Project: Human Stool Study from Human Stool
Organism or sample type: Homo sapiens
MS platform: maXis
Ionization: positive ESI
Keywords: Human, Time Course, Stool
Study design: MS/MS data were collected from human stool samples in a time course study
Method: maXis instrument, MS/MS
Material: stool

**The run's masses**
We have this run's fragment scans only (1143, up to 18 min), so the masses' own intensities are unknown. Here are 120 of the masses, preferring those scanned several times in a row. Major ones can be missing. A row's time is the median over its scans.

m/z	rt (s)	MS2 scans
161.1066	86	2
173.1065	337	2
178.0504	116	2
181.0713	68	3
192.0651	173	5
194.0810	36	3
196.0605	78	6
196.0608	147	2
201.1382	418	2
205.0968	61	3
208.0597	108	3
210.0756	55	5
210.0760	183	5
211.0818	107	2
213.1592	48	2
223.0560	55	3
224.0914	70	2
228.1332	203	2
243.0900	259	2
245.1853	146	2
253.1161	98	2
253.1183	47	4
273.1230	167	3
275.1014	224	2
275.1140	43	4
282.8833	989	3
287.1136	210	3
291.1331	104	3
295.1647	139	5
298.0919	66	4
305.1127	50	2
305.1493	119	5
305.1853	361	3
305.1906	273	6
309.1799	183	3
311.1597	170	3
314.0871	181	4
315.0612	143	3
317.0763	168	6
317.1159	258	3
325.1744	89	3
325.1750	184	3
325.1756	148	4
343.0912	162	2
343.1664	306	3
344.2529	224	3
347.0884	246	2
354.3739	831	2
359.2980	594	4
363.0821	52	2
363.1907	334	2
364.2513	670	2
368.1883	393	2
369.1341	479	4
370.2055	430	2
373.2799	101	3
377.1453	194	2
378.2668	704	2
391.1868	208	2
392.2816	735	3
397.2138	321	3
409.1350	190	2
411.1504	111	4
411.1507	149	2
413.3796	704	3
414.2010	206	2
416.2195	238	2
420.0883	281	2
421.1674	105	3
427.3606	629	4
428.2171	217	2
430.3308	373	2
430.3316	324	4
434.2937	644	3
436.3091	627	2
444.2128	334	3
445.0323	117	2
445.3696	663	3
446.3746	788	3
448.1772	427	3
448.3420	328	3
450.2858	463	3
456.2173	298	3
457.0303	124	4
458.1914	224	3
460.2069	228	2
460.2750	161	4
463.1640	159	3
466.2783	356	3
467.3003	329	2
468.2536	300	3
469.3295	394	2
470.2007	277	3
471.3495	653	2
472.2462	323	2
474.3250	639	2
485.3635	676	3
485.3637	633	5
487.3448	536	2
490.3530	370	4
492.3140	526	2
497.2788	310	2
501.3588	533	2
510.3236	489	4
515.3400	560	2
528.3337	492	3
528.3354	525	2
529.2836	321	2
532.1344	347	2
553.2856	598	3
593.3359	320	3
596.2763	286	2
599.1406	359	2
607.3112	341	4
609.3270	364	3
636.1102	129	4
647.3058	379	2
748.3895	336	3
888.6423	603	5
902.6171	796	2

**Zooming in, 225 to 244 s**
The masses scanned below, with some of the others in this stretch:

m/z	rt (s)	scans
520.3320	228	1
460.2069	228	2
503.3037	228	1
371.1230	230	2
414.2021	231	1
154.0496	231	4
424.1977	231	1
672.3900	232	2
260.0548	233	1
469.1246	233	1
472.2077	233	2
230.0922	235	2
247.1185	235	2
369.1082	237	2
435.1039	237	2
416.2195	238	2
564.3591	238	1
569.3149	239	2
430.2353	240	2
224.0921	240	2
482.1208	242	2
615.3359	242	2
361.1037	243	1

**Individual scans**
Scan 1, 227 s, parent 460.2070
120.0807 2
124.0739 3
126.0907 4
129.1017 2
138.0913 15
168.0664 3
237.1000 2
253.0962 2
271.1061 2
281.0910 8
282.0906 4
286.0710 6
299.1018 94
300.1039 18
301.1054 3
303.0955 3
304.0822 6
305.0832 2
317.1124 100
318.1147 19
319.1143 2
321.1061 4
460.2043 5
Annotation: Tentative composition C23H30N3O7+. This scan alone may not settle the call.
Peak formulas, by exact mass:
  460.2043 = C23H30N3O7+ precursor
  317.1124 = C16H17N2O5+
  304.0822 = C15H14NO6+
  299.1018 = C16H15N2O4+
  286.0710 = C15H12NO5+
  281.0910 = C16H13N2O3+
  138.0913 = C8H12NO+

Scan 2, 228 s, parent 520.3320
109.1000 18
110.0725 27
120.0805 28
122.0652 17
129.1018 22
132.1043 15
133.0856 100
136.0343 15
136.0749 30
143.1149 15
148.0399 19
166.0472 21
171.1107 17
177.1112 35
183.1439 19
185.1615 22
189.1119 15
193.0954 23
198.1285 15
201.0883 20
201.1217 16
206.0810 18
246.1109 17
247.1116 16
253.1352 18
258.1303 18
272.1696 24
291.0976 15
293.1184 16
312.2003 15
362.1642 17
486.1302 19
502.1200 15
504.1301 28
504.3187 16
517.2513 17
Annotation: Tentative composition C22H50NO12+.

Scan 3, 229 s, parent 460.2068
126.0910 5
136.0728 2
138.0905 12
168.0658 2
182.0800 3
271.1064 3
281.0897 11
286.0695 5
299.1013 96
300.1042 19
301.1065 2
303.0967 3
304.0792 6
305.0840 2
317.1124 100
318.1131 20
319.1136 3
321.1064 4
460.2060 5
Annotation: Tentative composition C23H30N3O7+.
Peak formulas, by exact mass:
  460.2060 = C23H30N3O7+ precursor
  317.1124 = C16H17N2O5+
  304.0792 = C15H14NO6+
  299.1013 = C16H15N2O4+
  281.0897 = C16H13N2O3+
  138.0905 = C8H12NO+
  126.0910 = C7H12NO+

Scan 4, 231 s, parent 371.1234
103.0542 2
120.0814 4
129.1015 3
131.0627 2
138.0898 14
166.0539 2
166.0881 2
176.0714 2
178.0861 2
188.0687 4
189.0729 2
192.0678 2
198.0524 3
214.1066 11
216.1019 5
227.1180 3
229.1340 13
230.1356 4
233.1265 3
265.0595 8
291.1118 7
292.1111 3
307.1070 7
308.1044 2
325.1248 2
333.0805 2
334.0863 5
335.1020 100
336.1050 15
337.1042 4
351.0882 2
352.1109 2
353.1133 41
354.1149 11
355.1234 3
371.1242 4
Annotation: Composition C19H19N2O6+; not identified further. This scan alone may not settle the call.
Peak formulas, by exact mass:
  371.1242 = C19H19N2O6+ precursor
  353.1133 = C19H17N2O5+
  335.1020 = C19H15N2O4+
  307.1070 = C18H15N2O3+
  291.1118 = C18H15N2O2+
  265.0595 = C15H9N2O3+
  216.1019 = C13H14NO2+
  188.0687 = C11H10NO2+
  138.0898 = C8H12NO+
  120.0814 = C8H10N+

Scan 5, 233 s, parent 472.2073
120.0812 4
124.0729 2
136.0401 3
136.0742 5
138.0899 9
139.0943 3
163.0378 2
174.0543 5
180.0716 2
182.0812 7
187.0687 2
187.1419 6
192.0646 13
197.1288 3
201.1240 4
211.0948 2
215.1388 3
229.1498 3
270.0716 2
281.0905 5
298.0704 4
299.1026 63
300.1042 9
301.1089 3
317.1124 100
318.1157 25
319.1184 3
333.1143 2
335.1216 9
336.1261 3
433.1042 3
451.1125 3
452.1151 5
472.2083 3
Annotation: Tentative composition C22H31N3NaO7+. Another ion of the same compound would help confirm this.
Peak formulas, by exact mass:
  472.2083 = C22H31N3NaO7+ precursor
  187.1419 = C9H19N2O2+
  182.0812 = C9H12NO3+
  120.0812 = C8H10N+

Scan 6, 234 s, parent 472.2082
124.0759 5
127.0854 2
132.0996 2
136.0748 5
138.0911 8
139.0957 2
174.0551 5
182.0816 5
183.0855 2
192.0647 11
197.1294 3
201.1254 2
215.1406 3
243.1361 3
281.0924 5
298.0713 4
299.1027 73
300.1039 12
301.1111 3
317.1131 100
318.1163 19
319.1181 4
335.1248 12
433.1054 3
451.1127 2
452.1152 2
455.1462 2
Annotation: Tentative composition C24H30N3O7+.
Peak formulas, by exact mass:
  317.1131 = C16H17N2O5+
  299.1027 = C16H15N2O4+
  281.0924 = C16H13N2O3+
  192.0647 = C10H10NO3+
  182.0816 = C9H12NO3+
  174.0551 = C10H8NO2+
  138.0911 = C8H12NO+
  136.0748 = C8H10NO+
  124.0759 = C7H10NO+

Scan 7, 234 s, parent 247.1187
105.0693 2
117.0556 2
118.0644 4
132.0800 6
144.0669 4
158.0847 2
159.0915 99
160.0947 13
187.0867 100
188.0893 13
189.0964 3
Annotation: C12H15N4O2+; most likely C12H14N4O2 as [M+H]+. No structure assigned.
Peak formulas, by exact mass:
  187.0867 = C11H11N2O+
  159.0915 = C10H11N2+
  132.0800 = C9H10N+

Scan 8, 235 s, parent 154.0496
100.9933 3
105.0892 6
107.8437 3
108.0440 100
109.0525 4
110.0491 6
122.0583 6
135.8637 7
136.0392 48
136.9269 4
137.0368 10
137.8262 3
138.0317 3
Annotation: C7H8NO3+; most likely C7H7NO3 as [M+H]+. No structure assigned.
Peak formulas, by exact mass:
  136.0392 = C7H6NO2+
  108.0440 = C6H6NO+
Structure candidates for C7H7NO3 [M+H]+, most likely first:
  5-Aminosalicylic acid, Nc1ccc(O)c(C(=O)O)c1 (0.28)
  O=C1C=CC(CO)=CC1=NO (0.10)
  2-Amino-5-hydroxybenzoic acid, Nc1ccc(O)cc1C(=O)O (0.09)
  3-Hydroxyanthranilic acid, Nc1c(O)cccc1C(=O)O (0.04)
  3-aminosalicylic acid, Nc1cccc(C(=O)O)c1O (0.04)
  not listed (0.45)

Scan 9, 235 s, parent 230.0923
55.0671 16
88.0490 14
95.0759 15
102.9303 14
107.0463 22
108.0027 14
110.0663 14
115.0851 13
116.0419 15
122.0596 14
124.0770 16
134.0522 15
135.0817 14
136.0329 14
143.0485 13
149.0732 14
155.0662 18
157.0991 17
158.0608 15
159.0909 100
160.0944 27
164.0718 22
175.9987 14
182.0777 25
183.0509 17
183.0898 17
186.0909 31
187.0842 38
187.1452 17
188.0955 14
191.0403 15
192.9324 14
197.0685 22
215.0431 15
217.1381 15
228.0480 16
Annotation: Composition C12H12N3O2+; not identified further. Another ion of the same compound would help confirm this. Some main peaks are unassigned, so the spectrum may be mixed.

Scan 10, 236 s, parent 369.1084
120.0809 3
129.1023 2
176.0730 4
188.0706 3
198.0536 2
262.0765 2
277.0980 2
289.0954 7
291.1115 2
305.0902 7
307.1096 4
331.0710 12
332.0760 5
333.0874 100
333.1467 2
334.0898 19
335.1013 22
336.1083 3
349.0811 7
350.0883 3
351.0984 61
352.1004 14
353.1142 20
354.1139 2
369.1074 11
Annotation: C19H17N2O6+; most likely C19H16N2O6 as [M+H]+. No structure assigned.
Peak formulas, by exact mass:
  369.1074 = C19H17N2O6+ precursor
  351.0984 = C19H15N2O5+
  333.0874 = C19H13N2O4+
  307.1096 = C18H15N2O3+
  305.0902 = C18H13N2O3+
  289.0954 = C18H13N2O2+

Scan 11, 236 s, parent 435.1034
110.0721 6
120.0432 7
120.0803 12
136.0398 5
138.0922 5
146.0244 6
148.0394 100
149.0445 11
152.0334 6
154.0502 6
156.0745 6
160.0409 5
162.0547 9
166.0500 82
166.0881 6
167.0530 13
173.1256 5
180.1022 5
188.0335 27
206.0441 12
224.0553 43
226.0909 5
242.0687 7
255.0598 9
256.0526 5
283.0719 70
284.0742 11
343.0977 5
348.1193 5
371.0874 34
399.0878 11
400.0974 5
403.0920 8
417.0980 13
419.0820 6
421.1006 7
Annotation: C19H19N2O10+; most likely C19H18N2O10 as [M+H]+. No structure assigned.
Peak formulas, by exact mass:
  371.0874 = C18H15N2O7+
  283.0719 = C15H11N2O4+
  255.0598 = C10H11N2O6+
  224.0553 = C10H10NO5+
  206.0441 = C10H8NO4+
  188.0335 = C10H6NO3+
  180.1022 = C10H14NO2+
  166.0881 = C9H12NO2+
  166.0500 = C8H8NO3+
  162.0547 = C9H8NO2+
  160.0409 = C9H6NO2+
  154.0502 = C7H8NO3+
  152.0334 = C7H6NO3+
  148.0394 = C8H6NO2+
  138.0922 = C8H12NO+
  136.0398 = C7H6NO2+
  120.0803 = C8H10N+
  120.0432 = C7H6NO+

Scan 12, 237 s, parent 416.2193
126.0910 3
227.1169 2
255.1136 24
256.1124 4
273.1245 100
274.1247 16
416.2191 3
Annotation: Tentative composition C22H30N3O5+.
Peak formulas, by exact mass:
  416.2191 = C22H30N3O5+ precursor
  274.1247 = C19H16NO+

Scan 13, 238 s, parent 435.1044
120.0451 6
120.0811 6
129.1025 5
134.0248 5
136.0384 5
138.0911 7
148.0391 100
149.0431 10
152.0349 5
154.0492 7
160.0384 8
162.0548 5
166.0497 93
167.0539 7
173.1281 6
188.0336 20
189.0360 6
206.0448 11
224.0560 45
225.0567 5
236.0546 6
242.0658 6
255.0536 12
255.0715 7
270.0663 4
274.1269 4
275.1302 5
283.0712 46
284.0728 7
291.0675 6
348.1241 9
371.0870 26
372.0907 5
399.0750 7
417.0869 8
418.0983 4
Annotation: C19H19N2O10+; most likely C19H18N2O10 as [M+H]+. No structure assigned.
Peak formulas, by exact mass:
  371.0870 = C18H15N2O7+
  283.0712 = C15H11N2O4+
  275.1302 = C16H19O4+
  242.0658 = C10H12NO6+
  236.0546 = C11H10NO5+
  224.0560 = C10H10NO5+
  206.0448 = C10H8NO4+
  188.0336 = C10H6NO3+
  166.0497 = C8H8NO3+
  162.0548 = C9H8NO2+
  160.0384 = C9H6NO2+
  154.0492 = C7H8NO3+
  152.0349 = C7H6NO3+
  148.0391 = C8H6NO2+
  138.0911 = C8H12NO+
  136.0384 = C7H6NO2+
  134.0248 = C7H4NO2+
  120.0811 = C8H10N+
  120.0451 = C7H6NO+

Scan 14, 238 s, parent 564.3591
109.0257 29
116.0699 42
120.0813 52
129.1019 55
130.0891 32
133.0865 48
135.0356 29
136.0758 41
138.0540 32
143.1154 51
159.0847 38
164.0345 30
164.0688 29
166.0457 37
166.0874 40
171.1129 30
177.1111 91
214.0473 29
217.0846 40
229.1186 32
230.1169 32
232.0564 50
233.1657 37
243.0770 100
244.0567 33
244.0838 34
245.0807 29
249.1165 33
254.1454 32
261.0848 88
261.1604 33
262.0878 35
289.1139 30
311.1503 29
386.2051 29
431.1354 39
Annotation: Tentative composition C24H54NO13+. This scan alone may not settle the call.
Peak formulas, by exact mass:
  289.1139 = C9H21O10+
  244.0838 = C10H14NO6+
  230.1169 = C14H16NO2+
  217.0846 = C13H13O3+
  177.1111 = C8H17O4+
  166.0874 = C9H12NO2+
  164.0688 = C9H10NO2+
  164.0345 = C8H6NO3+
  133.0865 = C6H13O3+

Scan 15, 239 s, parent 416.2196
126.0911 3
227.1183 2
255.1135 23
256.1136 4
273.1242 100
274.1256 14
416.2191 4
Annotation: Tentative composition C22H30N3O5+.
Peak formulas, by exact mass:
  416.2191 = C22H30N3O5+ precursor
  256.1136 = C19H14N+
  255.1135 = C15H15N2O2+

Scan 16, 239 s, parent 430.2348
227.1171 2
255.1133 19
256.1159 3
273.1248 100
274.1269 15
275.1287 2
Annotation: C23H32N3O5+; most likely C23H31N3O5 as [M+H]+. No structure assigned.
Peak formulas, by exact mass:
  255.1133 = C15H15N2O2+

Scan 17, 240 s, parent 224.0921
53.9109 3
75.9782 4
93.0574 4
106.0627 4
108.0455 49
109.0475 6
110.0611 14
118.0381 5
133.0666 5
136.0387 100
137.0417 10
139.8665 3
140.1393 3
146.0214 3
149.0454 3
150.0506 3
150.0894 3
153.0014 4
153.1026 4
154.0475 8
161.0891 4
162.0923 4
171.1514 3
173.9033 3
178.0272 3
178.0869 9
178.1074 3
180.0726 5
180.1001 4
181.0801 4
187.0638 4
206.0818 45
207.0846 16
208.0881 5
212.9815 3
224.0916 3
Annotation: C11H14NO4+; most likely C11H13NO4 as [M+H]+. No structure assigned. Likely class: Benzene and substituted derivatives. This scan alone may not settle the call.
Peak formulas, by exact mass:
  224.0916 = C11H14NO4+ precursor
  206.0818 = C11H12NO3+
  178.0869 = C10H12NO2+
  162.0923 = C10H12NO+
  136.0387 = C7H6NO2+
  133.0666 = C9H9O+
  110.0611 = C6H8NO+
  108.0455 = C6H6NO+
Structure candidates for C11H13NO4 [M+H]+, most likely first:
  5-(butanoylamino)-2-hydroxybenzoic acid, CCCC(=O)Nc1ccc(O)c(C(=O)O)c1 (0.43)
  2-hydroxy-5-(2-methylpropanoylamino)benzoic acid, CC(C)C(=O)Nc1ccc(O)c(C(=O)O)c1 (0.05)
  not listed (0.52)

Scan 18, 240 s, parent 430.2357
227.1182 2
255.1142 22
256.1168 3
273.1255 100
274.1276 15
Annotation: C23H32N3O5+; most likely C23H31N3O5 as [M+H]+. No structure assigned.

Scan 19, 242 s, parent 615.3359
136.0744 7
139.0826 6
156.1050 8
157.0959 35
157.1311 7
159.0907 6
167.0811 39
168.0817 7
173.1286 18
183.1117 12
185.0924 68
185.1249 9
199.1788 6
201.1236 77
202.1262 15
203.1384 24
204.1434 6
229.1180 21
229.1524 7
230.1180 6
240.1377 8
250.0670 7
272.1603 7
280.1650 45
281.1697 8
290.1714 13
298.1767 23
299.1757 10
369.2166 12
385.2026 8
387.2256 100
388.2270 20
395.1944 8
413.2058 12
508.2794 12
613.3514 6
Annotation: C27H47N6O10+; most likely C27H46N6O10 as [M+H]+. No structure assigned.
Peak formulas, by exact mass:
  508.2794 = C24H38N5O7+
  413.2058 = C18H29N4O7+
  369.2166 = C17H29N4O5+
  290.1714 = C12H24N3O5+
  280.1650 = C14H22N3O3+
  272.1603 = C12H22N3O4+
  240.1377 = C16H18NO+
  230.1180 = C14H16NO2+
  229.1524 = C11H21N2O3+
  203.1384 = C9H19N2O3+
  201.1236 = C9H17N2O3+
  185.0924 = C8H13N2O3+
  183.1117 = C9H15N2O2+
  173.1286 = C8H17N2O2+
  167.0811 = C8H11N2O2+
  159.0907 = C10H11N2+
  157.0959 = C7H13N2O2+

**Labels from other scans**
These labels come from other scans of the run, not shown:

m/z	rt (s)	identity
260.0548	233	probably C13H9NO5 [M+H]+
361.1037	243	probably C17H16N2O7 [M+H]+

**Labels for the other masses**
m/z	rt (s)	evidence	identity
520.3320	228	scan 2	tentatively C22H50NO12+
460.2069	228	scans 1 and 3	tentatively C23H30N3O7+
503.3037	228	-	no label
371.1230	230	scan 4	probably C19H19N2O6+
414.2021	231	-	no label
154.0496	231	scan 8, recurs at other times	probably C7H7NO3 [M+H]+ (perhaps background, or a peak's tail)
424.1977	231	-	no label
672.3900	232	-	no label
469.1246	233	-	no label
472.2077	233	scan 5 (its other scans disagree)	tentatively C22H31N3NaO7+
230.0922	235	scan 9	probably C12H12N3O2+ (the spectrum may be mixed)
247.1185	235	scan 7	probably C12H14N4O2 [M+H]+
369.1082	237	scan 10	probably C19H16N2O6 [M+H]+
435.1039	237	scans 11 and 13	probably C19H18N2O10 [M+H]+
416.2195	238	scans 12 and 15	tentatively C22H30N3O5+
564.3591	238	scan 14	tentatively C24H54NO13+
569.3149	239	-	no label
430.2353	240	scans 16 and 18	probably C23H31N3O5 [M+H]+
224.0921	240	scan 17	probably C11H13NO4 [M+H]+
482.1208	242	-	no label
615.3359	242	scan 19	probably C27H46N6O10 [M+H]+